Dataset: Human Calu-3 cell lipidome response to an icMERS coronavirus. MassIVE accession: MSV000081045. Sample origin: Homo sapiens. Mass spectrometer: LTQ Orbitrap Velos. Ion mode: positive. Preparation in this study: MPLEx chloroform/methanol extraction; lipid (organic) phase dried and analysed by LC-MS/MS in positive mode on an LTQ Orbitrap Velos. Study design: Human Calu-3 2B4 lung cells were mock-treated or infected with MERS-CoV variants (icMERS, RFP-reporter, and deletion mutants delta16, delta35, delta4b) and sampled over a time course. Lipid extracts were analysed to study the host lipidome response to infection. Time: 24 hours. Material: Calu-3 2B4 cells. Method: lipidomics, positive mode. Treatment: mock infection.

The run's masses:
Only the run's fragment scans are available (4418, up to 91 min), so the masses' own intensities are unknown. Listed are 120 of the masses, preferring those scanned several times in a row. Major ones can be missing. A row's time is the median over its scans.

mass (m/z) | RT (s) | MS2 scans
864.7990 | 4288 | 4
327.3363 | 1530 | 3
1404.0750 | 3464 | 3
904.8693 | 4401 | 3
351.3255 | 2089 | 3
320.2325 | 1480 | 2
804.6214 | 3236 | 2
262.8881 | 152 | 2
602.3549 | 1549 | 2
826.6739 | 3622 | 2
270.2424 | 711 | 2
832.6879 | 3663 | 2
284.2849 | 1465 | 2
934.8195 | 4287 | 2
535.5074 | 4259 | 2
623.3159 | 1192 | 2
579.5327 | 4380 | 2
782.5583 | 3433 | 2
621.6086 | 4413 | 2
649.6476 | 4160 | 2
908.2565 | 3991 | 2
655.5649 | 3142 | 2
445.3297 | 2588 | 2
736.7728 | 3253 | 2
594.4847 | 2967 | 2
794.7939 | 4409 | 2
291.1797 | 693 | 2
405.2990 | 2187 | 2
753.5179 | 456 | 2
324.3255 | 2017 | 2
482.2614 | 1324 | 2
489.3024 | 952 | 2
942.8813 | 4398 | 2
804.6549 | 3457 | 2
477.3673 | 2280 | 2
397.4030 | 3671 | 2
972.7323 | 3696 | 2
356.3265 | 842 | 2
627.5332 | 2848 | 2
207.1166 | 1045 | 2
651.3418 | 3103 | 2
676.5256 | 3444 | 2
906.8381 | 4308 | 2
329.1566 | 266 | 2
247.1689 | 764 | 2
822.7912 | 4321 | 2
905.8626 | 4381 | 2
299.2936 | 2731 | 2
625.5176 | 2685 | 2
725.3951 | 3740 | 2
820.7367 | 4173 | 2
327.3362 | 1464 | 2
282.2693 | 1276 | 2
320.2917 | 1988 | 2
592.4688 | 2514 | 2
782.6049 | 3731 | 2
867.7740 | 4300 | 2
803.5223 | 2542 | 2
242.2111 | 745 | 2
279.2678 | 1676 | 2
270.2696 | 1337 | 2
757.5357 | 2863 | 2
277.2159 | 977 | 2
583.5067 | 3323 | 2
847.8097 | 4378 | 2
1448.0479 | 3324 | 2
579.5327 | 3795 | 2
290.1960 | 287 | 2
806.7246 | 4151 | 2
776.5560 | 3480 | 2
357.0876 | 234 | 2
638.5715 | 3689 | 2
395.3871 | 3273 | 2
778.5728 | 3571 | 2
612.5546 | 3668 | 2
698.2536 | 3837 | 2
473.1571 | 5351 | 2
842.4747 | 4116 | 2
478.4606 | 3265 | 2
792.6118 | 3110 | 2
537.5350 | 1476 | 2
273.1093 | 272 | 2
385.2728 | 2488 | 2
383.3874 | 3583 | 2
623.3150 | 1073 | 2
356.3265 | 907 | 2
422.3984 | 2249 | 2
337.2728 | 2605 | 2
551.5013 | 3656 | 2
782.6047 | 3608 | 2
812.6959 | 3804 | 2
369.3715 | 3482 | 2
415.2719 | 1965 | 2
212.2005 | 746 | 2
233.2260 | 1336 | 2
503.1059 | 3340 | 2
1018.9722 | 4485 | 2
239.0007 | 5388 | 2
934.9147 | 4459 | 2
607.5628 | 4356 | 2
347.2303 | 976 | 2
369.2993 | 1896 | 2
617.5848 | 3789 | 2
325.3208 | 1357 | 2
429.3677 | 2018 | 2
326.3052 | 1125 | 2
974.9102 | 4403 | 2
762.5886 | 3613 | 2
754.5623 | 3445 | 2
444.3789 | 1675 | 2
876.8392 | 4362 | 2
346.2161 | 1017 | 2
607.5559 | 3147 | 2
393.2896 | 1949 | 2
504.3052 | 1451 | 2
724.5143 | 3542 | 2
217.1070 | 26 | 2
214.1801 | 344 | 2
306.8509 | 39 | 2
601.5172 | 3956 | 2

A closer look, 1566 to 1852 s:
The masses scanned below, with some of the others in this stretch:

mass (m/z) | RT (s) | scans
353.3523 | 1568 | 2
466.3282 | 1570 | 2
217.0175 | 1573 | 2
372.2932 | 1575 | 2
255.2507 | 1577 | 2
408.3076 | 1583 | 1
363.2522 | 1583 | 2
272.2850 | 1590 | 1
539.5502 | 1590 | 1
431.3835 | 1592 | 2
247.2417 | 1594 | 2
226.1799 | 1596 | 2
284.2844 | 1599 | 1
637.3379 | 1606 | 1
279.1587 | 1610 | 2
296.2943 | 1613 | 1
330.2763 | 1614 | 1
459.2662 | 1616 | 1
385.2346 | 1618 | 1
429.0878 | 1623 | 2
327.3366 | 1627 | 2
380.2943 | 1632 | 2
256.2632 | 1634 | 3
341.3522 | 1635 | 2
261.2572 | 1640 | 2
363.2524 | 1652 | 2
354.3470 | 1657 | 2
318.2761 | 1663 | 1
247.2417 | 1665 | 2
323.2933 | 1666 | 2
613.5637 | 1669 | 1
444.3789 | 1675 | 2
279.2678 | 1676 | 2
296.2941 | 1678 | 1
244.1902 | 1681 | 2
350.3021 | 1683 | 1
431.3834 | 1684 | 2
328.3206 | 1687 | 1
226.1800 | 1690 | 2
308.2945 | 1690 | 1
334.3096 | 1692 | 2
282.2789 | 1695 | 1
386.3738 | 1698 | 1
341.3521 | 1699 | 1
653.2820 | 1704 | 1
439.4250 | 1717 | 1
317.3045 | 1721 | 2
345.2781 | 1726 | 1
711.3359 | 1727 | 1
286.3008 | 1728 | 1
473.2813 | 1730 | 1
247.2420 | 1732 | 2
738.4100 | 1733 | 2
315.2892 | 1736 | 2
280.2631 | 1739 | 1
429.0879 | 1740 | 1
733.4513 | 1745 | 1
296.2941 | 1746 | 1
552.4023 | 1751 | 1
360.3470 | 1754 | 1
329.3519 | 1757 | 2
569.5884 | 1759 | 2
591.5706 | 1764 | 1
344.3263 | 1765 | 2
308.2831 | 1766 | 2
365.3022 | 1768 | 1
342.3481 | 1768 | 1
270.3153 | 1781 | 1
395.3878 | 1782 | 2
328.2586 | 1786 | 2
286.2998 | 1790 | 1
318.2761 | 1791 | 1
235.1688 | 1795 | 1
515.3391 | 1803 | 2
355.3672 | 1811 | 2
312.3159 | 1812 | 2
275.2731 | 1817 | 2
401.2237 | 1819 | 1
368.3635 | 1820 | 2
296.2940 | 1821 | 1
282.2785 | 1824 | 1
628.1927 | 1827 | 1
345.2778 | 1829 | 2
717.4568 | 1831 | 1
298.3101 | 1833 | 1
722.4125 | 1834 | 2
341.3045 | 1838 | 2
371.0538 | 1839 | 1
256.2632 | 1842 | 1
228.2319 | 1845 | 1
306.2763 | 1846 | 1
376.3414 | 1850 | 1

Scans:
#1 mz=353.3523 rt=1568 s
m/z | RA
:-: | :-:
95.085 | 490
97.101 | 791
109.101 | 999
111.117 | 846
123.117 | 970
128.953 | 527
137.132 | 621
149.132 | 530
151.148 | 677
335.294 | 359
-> Tentative composition C22H45N2O+. A better scan would help confirm this. (p = 0.67).
Assigned peaks:
  95.085 = C7H11+
  97.101 = C7H13+
  109.101 = C8H13+
  111.117 = C8H15+
  123.117 = C9H15+
  137.132 = C10H17+
  149.132 = C11H17+
  151.148 = C11H19+

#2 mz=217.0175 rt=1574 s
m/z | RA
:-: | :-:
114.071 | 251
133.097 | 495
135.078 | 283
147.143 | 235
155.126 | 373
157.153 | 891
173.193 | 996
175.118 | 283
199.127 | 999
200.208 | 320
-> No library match. No formula scored well.

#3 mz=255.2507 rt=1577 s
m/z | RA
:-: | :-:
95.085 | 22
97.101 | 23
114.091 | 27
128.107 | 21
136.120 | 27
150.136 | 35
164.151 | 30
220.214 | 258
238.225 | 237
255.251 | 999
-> Ion formula C16H32NO+; adduct and structure open. The selected precursor is its M+1 isotope peak.

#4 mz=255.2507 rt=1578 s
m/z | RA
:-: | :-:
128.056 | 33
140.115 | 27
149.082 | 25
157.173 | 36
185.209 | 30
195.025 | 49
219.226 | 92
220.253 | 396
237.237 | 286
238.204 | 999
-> Tentative composition C16H32NO+. The selected precursor is its M+1 isotope peak.

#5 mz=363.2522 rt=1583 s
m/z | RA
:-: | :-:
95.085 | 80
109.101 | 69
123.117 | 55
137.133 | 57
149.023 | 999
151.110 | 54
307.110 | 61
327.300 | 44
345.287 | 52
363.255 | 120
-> Tentative composition C22H35O4+. A better scan would help confirm this. (p = 0.76).
Assigned peaks:
  95.085 = C7H11+
  109.101 = C8H13+
  123.117 = C9H15+
  149.023 = C8H5O3+
  363.255 = C22H35O4+ (precursor)

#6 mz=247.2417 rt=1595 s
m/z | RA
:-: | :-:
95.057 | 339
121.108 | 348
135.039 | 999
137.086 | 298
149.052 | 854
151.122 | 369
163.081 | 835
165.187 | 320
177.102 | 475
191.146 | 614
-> Ion formula C18H31+; adduct and structure open. A better scan would help confirm this. Some main peaks are unassigned, so the spectrum may be mixed.

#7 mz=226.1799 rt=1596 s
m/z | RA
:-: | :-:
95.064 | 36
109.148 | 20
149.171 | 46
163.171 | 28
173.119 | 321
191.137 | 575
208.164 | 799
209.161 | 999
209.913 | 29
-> Tentative composition C13H24NO2+. A better scan would help confirm this. Some main peaks are unassigned, so the spectrum may be mixed.

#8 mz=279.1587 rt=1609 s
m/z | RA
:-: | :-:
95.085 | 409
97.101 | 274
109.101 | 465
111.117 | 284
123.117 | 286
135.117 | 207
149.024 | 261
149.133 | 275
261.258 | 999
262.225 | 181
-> C16H23O4+; most likely C16H22O4 as [M+H]+. No structure assigned. (p = 0.95).
Ranked candidates for C16H22O4 [M+H]+:
  Dibutyl phthalate, CCCCOC(=O)c1ccccc1C(=O)OCCCC: 11%
  Diisobutyl phthalate, CC(C)COC(=O)c1ccccc1C(=O)OCC(C)C: 3%
  not listed: 86%
Assigned peaks:
  95.085 = C7H11+
  97.101 = C7H13+
  109.101 = C8H13+
  111.117 = C8H15+
  123.117 = C9H15+
  135.117 = C10H15+
  149.024 = C8H5O3+
  149.133 = C11H17+

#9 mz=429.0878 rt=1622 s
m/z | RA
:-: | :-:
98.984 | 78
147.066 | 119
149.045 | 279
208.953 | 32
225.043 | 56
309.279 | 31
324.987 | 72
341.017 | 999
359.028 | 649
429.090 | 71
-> Likely siloxane background ion. (p = 0.95)

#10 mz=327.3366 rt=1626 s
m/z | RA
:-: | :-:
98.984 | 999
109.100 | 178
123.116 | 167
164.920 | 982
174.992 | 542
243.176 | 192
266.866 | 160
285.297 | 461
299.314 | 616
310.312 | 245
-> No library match. No formula scored well. Losses from the precursor: NH3 to 310.312. Low-mass fragments fit 123.116 C9H15+, 109.100 C8H13+.

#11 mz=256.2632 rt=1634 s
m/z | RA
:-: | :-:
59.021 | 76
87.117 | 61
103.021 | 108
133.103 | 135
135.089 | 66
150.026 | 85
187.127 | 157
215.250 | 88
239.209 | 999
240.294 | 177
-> Ion formula C16H34NO+; adduct and structure open. A better scan would help confirm this. Some main peaks are unassigned, so the spectrum may be mixed.

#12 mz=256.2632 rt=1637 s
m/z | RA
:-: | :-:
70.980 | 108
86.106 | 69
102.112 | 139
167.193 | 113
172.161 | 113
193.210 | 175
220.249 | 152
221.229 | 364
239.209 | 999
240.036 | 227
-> Tentative composition C16H34NO+. A better scan would help confirm this. Some main peaks are unassigned, so the spectrum may be mixed.

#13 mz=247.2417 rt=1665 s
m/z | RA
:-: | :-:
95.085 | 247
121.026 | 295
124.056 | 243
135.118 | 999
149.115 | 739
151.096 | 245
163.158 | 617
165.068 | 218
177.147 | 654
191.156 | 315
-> Ion formula C18H31+; adduct and structure open. A better scan would help confirm this. Some main peaks are unassigned, so the spectrum may be mixed.

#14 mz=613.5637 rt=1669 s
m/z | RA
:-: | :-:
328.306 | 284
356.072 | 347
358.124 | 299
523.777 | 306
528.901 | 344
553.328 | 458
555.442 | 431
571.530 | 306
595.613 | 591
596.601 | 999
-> Tentative composition C38H74N2NaO2+. This ion alone may not settle the call. Some main peaks are unassigned, so the spectrum may be mixed.

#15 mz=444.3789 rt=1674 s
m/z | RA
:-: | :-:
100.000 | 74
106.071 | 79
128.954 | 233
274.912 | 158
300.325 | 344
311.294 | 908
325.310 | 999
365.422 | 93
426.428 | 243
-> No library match. Formula candidates: C24H50N3O4+, score 0.48.

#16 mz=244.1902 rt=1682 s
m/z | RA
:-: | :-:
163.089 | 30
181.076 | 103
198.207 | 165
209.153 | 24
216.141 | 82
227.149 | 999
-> Ion formula C13H26NO3+; adduct and structure open. A better scan would help confirm this. Some main peaks are unassigned, so the spectrum may be mixed.

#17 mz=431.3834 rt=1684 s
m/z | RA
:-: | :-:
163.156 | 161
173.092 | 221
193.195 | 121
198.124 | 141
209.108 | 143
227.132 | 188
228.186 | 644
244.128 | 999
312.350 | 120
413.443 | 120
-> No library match. No formula scored well. Low-mass fragments fit 173.092 C7H13N2O3+, 163.156 C6H19N4O+.

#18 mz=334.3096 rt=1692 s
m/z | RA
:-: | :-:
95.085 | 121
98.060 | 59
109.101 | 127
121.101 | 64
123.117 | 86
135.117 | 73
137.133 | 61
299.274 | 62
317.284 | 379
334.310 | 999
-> Ion formula C22H40NO+; adduct and structure open. (p = 1.00).
Assigned peaks:
  95.085 = C7H11+
  98.060 = C5H8NO+
  109.101 = C8H13+
  121.101 = C9H13+
  123.117 = C9H15+
  135.117 = C10H15+
  137.133 = C10H17+
  299.274 = C22H35+ loss of H2O + NH3
  317.284 = C22H37O+ loss of NH3
  334.310 = C22H40NO+ (precursor)

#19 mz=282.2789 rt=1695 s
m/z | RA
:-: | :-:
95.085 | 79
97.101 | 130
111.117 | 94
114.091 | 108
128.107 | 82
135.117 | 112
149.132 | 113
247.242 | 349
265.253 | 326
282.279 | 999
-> C18H35NO, seen as [M+H]+: FA 18:1 amide. Belongs to fatty acid amide.
Assigned peaks:
  95.085 = C7H11+
  97.101 = C7H13+
  111.117 = C8H15+
  114.091 = C6H12NO+
  128.107 = C7H14NO+
  135.117 = C10H15+
  149.132 = C11H17+
  247.242 = C18H31+ loss of H2O + NH3
  265.253 = C18H33O+ loss of NH3
  282.279 = C18H36NO+ (precursor)

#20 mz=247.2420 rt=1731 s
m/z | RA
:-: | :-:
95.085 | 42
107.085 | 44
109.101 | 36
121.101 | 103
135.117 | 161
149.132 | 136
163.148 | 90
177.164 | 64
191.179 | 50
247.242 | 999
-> Ion formula C18H31+; adduct and structure open. (p = 1.00).
Assigned peaks:
  95.085 = C7H11+
  107.085 = C8H11+
  109.101 = C8H13+
  121.101 = C9H13+
  135.117 = C10H15+
  149.132 = C11H17+ loss of C7H14
  163.148 = C12H19+ loss of C6H12
  177.164 = C13H21+ loss of C5H10
  191.179 = C14H23+ loss of C4H8
  247.242 = C18H31+ (precursor)

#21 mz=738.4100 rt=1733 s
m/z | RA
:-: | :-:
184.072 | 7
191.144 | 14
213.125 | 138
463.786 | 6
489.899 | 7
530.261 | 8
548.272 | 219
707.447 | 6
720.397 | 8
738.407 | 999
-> Best formula C37H52FN9O6 as [M+H]+; not identified further.

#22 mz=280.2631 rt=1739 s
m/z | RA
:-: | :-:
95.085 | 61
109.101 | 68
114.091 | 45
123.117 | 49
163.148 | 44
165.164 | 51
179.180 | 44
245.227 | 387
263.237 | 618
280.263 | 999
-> Ion formula C18H34NO+; adduct and structure open. (p = 1.00). Likely class: Fatty Acyls.
Assigned peaks:
  95.085 = C7H11+
  109.101 = C8H13+
  114.091 = C6H12NO+
  123.117 = C9H15+
  163.148 = C12H19+
  165.164 = C12H21+
  179.180 = C13H23+
  245.227 = C18H29+ loss of H2O + NH3
  263.237 = C18H31O+ loss of NH3
  280.263 = C18H34NO+ (precursor)

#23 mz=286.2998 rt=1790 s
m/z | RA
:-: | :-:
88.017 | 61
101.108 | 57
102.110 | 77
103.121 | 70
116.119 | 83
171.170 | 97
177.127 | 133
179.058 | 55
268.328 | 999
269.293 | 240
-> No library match. No formula scored well.

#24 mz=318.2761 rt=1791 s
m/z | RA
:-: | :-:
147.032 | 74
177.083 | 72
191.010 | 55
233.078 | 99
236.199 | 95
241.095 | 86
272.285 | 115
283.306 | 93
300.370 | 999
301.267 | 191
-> Ion formula C19H37NNaO+; adduct and structure open. This ion alone may not settle the call. Some main peaks are unassigned, so the spectrum may be mixed.

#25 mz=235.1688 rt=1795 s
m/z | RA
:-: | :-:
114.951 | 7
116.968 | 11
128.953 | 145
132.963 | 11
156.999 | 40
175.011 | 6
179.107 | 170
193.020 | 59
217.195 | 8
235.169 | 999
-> [M+H]+ of C15H22O2; best candidate, uncertain: 3,5-Ditert-butyl-4-hydroxybenzaldehyde, CC(C)(C)c1cc(C=O)cc(C(C)(C)C)c1O.

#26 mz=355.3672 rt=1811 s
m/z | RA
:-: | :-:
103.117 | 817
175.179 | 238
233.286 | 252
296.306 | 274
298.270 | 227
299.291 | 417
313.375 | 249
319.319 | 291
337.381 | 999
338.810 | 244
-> Likely siloxane background ion. A better scan would help confirm this. (p = 0.93)

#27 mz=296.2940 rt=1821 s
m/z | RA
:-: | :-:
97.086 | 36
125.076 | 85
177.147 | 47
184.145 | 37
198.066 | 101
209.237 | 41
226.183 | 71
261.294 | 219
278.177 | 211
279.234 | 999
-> Tentative composition C19H38NO+. A better scan would help confirm this. Some main peaks are unassigned, so the spectrum may be mixed.

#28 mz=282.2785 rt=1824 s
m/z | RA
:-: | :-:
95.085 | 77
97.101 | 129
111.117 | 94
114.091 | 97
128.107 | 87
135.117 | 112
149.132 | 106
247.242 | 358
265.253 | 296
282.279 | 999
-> A weak lead: FA 18:1 amide, C18H35NO, [M+H]+. (p = 0.61).
Assigned peaks:
  95.085 = C7H11+
  97.101 = C7H13+
  111.117 = C8H15+
  114.091 = C6H12NO+
  128.107 = C7H14NO+
  135.117 = C10H15+
  149.132 = C11H17+
  247.242 = C18H31+ loss of H2O + NH3
  265.253 = C18H33O+ loss of NH3
  282.279 = C18H36NO+ (precursor)

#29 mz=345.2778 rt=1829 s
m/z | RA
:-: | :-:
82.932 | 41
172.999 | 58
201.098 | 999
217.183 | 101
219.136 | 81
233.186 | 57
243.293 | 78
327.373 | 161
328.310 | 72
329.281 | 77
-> Ion formula C23H37O2+; adduct and structure open. A better scan would help confirm this. Some main peaks are unassigned, so the spectrum may be mixed.

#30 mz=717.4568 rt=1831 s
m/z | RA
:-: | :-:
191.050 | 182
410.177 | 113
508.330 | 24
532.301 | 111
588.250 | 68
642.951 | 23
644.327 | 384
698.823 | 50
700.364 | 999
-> Tentative composition C42H61N4O6+. A better scan would help confirm this. Some main peaks are unassigned, so the spectrum may be mixed.

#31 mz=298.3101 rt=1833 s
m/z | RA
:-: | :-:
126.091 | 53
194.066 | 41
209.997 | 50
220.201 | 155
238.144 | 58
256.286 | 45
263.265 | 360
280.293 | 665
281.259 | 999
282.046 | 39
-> Tentative composition C19H40NO+. Some main peaks are unassigned, so the spectrum may be mixed.

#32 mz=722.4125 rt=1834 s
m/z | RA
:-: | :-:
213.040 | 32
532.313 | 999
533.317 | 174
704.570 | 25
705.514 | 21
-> [M+Na]+ of C42H57N3O6; best candidate, uncertain: Antioxidant TH-1790, Cc1cc(C(C)(C)C)c(O)c(C)c1Cn1c(=O)n(Cc2c(C)cc(C(C)(C)C)c(O)c2C)c(=O)n(Cc2c(C)cc(C(C)(C)C)c(O)c2C)c1=O. (p = 0.53). Likely class: Benzene and substituted derivatives. A better scan would help confirm this.
Ranked candidates for C42H57N3O6 [M+Na]+:
  Antioxidant TH-1790, Cc1cc(C(C)(C)C)c(O)c(C)c1Cn1c(=O)n(Cc2c(C)cc(C(C)(C)C)c(O)c2C)c(=O)n(Cc2c(C)cc(C(C)(C)C)c(O)c2C)c1=O: 53%
  CCc1cc(Cn2c(=O)n(Cc3cc(CC)c(O)c(C(C)(C)C)c3)c(=O)n(Cc3cc(CC)c(O)c(C(C)(C)C)c3)c2=O)cc(C(C)(C)C)c1O: 3%
  CC(C)c1cc(Cn2c(=O)n(Cc3cc(C(C)C)c(O)c(C(C)C)c3)c(=O)n(Cc3cc(C(C)C)c(O)c(C(C)C)c3)c2=O)cc(C(C)C)c1O: 3%
  not listed: 41%
Assigned peaks:
  532.313 = C30H43N3NaO4+

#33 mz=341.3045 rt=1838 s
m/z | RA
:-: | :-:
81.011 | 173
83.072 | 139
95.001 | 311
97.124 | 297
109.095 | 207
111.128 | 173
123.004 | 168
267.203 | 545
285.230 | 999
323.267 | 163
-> Tentative composition C21H41O3+. A better scan would help confirm this. Some main peaks are unassigned, so the spectrum may be mixed.

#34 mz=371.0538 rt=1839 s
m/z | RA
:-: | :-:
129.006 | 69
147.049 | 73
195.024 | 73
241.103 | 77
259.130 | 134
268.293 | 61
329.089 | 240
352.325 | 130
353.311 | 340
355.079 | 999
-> Likely metal adduct ion. A better scan would help confirm this. (p = 0.76)

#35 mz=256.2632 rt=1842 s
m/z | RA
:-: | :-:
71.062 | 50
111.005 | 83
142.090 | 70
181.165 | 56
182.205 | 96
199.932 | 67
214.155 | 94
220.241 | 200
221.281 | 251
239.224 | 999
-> Ion formula C16H34NO+; adduct and structure open.

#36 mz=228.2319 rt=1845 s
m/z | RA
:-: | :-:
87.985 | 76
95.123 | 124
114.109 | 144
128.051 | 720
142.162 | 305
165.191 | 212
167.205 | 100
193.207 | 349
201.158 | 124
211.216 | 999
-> Tentative composition C14H30NO+. Some main peaks are unassigned, so the spectrum may be mixed.

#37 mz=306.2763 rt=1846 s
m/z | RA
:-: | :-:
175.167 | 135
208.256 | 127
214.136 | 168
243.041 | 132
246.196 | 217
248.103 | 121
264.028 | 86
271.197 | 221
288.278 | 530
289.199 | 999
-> Tentative composition C18H37NNaO+. This ion alone may not settle the call. Some main peaks are unassigned, so the spectrum may be mixed.

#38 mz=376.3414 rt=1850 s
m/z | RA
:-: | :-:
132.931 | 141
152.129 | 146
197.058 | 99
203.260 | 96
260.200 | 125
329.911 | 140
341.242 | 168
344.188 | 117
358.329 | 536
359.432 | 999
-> Tentative composition C21H46NO4+. Some main peaks are unassigned, so the spectrum may be mixed.

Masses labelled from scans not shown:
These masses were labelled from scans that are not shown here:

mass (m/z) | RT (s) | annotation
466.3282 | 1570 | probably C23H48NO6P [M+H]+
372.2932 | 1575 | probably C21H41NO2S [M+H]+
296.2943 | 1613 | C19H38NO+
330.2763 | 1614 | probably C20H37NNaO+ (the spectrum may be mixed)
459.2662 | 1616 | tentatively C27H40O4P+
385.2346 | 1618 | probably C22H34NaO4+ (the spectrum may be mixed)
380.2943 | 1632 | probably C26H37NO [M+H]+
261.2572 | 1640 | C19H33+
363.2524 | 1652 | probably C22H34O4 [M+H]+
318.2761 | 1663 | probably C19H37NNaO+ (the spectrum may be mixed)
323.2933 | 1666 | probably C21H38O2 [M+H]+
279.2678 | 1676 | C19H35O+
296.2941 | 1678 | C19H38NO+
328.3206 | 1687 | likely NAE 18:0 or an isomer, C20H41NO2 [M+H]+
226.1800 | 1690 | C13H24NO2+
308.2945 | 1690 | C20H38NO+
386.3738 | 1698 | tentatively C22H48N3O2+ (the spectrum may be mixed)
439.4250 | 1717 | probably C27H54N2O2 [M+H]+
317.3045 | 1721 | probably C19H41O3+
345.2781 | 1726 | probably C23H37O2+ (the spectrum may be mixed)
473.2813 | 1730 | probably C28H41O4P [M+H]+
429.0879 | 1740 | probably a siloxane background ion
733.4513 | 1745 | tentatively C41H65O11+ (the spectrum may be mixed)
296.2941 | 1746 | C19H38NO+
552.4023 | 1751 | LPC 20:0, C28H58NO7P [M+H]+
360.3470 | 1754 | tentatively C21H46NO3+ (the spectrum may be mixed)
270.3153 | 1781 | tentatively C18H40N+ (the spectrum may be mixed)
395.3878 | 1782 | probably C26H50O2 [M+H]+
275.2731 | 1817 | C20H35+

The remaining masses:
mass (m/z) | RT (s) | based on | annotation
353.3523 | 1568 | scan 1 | tentatively C22H45N2O+
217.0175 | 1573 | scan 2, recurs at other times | unassigned (perhaps background, or a peak's tail)
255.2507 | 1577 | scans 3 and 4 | perhaps an isotope peak of C16H32NO+
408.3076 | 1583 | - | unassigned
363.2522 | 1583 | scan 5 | tentatively C22H35O4+
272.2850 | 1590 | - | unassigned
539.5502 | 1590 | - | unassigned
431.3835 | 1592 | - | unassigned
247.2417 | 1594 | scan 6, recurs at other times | probably C18H31+ (the spectrum may be mixed) (perhaps background, or a peak's tail)
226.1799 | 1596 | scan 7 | tentatively C13H24NO2+ (the spectrum may be mixed)
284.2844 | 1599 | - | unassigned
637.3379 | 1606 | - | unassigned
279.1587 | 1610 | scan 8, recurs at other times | probably C16H22O4 [M+H]+ (perhaps background, or a peak's tail)
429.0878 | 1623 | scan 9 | probably a siloxane background ion
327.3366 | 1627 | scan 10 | unassigned
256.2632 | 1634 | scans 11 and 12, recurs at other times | probably C16H34NO+ (the spectrum may be mixed) (perhaps background, or a peak's tail)
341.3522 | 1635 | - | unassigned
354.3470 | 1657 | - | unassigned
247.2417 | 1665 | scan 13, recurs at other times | probably C18H31+ (the spectrum may be mixed) (perhaps background, or a peak's tail)
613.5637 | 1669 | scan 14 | tentatively C38H74N2NaO2+ (the spectrum may be mixed)
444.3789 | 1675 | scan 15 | unassigned
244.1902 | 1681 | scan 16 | probably C13H26NO3+ (the spectrum may be mixed)
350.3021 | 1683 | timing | probably [M+Na]+ of the molecule that gives 328.3206 (likely NAE 18:0 or an isomer)
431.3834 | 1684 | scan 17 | unassigned
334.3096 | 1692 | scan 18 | C22H40NO+
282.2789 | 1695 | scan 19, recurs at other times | putatively FA 18:1 amide, C18H35NO [M+H]+, usually a lab contaminant (perhaps background, or a peak's tail)
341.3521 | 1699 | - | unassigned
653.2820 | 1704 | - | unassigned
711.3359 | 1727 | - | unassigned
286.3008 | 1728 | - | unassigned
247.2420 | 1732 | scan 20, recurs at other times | C18H31+ (perhaps background, or a peak's tail)
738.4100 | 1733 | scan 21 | probably C37H52FN9O6 [M+H]+
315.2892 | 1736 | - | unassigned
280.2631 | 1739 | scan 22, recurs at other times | C18H34NO+ (perhaps background, or a peak's tail)
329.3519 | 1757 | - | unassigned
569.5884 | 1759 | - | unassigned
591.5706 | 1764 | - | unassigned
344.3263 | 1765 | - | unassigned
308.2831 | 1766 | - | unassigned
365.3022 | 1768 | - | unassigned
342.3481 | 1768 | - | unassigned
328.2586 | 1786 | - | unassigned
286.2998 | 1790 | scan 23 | unassigned
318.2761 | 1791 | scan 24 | probably C19H37NNaO+ (the spectrum may be mixed)
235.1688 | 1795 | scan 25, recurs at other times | tentatively 3,5-Ditert-butyl-4-hydroxybenzaldehyde, C15H22O2 [M+H]+, usually a lab contaminant (perhaps background, or a peak's tail)
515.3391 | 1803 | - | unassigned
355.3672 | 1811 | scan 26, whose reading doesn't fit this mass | unassigned
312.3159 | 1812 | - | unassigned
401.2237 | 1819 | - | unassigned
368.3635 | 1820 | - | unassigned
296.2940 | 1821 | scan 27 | tentatively C19H38NO+ (the spectrum may be mixed)
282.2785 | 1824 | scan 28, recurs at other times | tentatively FA 18:1 amide, C18H35NO [M+H]+, usually a lab contaminant (perhaps background, or a peak's tail)
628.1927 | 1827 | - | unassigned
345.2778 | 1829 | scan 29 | probably C23H37O2+ (the spectrum may be mixed)
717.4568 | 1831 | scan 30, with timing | probably [M+NH4]+ of the molecule that gives 722.4125 (tentatively Antioxidant TH-1790), usually a lab contaminant
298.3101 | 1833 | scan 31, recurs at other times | tentatively C19H40NO+ (the spectrum may be mixed) (perhaps background, or a peak's tail)
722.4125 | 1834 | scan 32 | tentatively Antioxidant TH-1790, C42H57N3O6 [M+Na]+, usually a lab contaminant
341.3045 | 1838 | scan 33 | tentatively C21H41O3+ (the spectrum may be mixed)
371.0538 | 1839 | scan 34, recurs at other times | probably a metal adduct ion (perhaps background, or a peak's tail)
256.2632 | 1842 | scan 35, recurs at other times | probably C16H34NO+ (perhaps background, or a peak's tail)
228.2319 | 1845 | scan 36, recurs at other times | tentatively C14H30NO+ (the spectrum may be mixed) (perhaps background, or a peak's tail)
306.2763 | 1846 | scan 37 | tentatively C18H37NNaO+ (the spectrum may be mixed)
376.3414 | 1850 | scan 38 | tentatively C21H46NO4+ (the spectrum may be mixed)

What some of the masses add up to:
- At 1687 s, 2 masses probably come from one molecule, likely NAE 18:0 or an isomer (C20H41NO2): 328.3206 [M+H]+ and 350.3021 [M+Na]+.
- At 1834 s, 2 masses probably come from one molecule, tentatively Antioxidant TH-1790 (C42H57N3O6), usually a lab contaminant: 722.4125 [M+Na]+ and 717.4568 [M+NH4]+.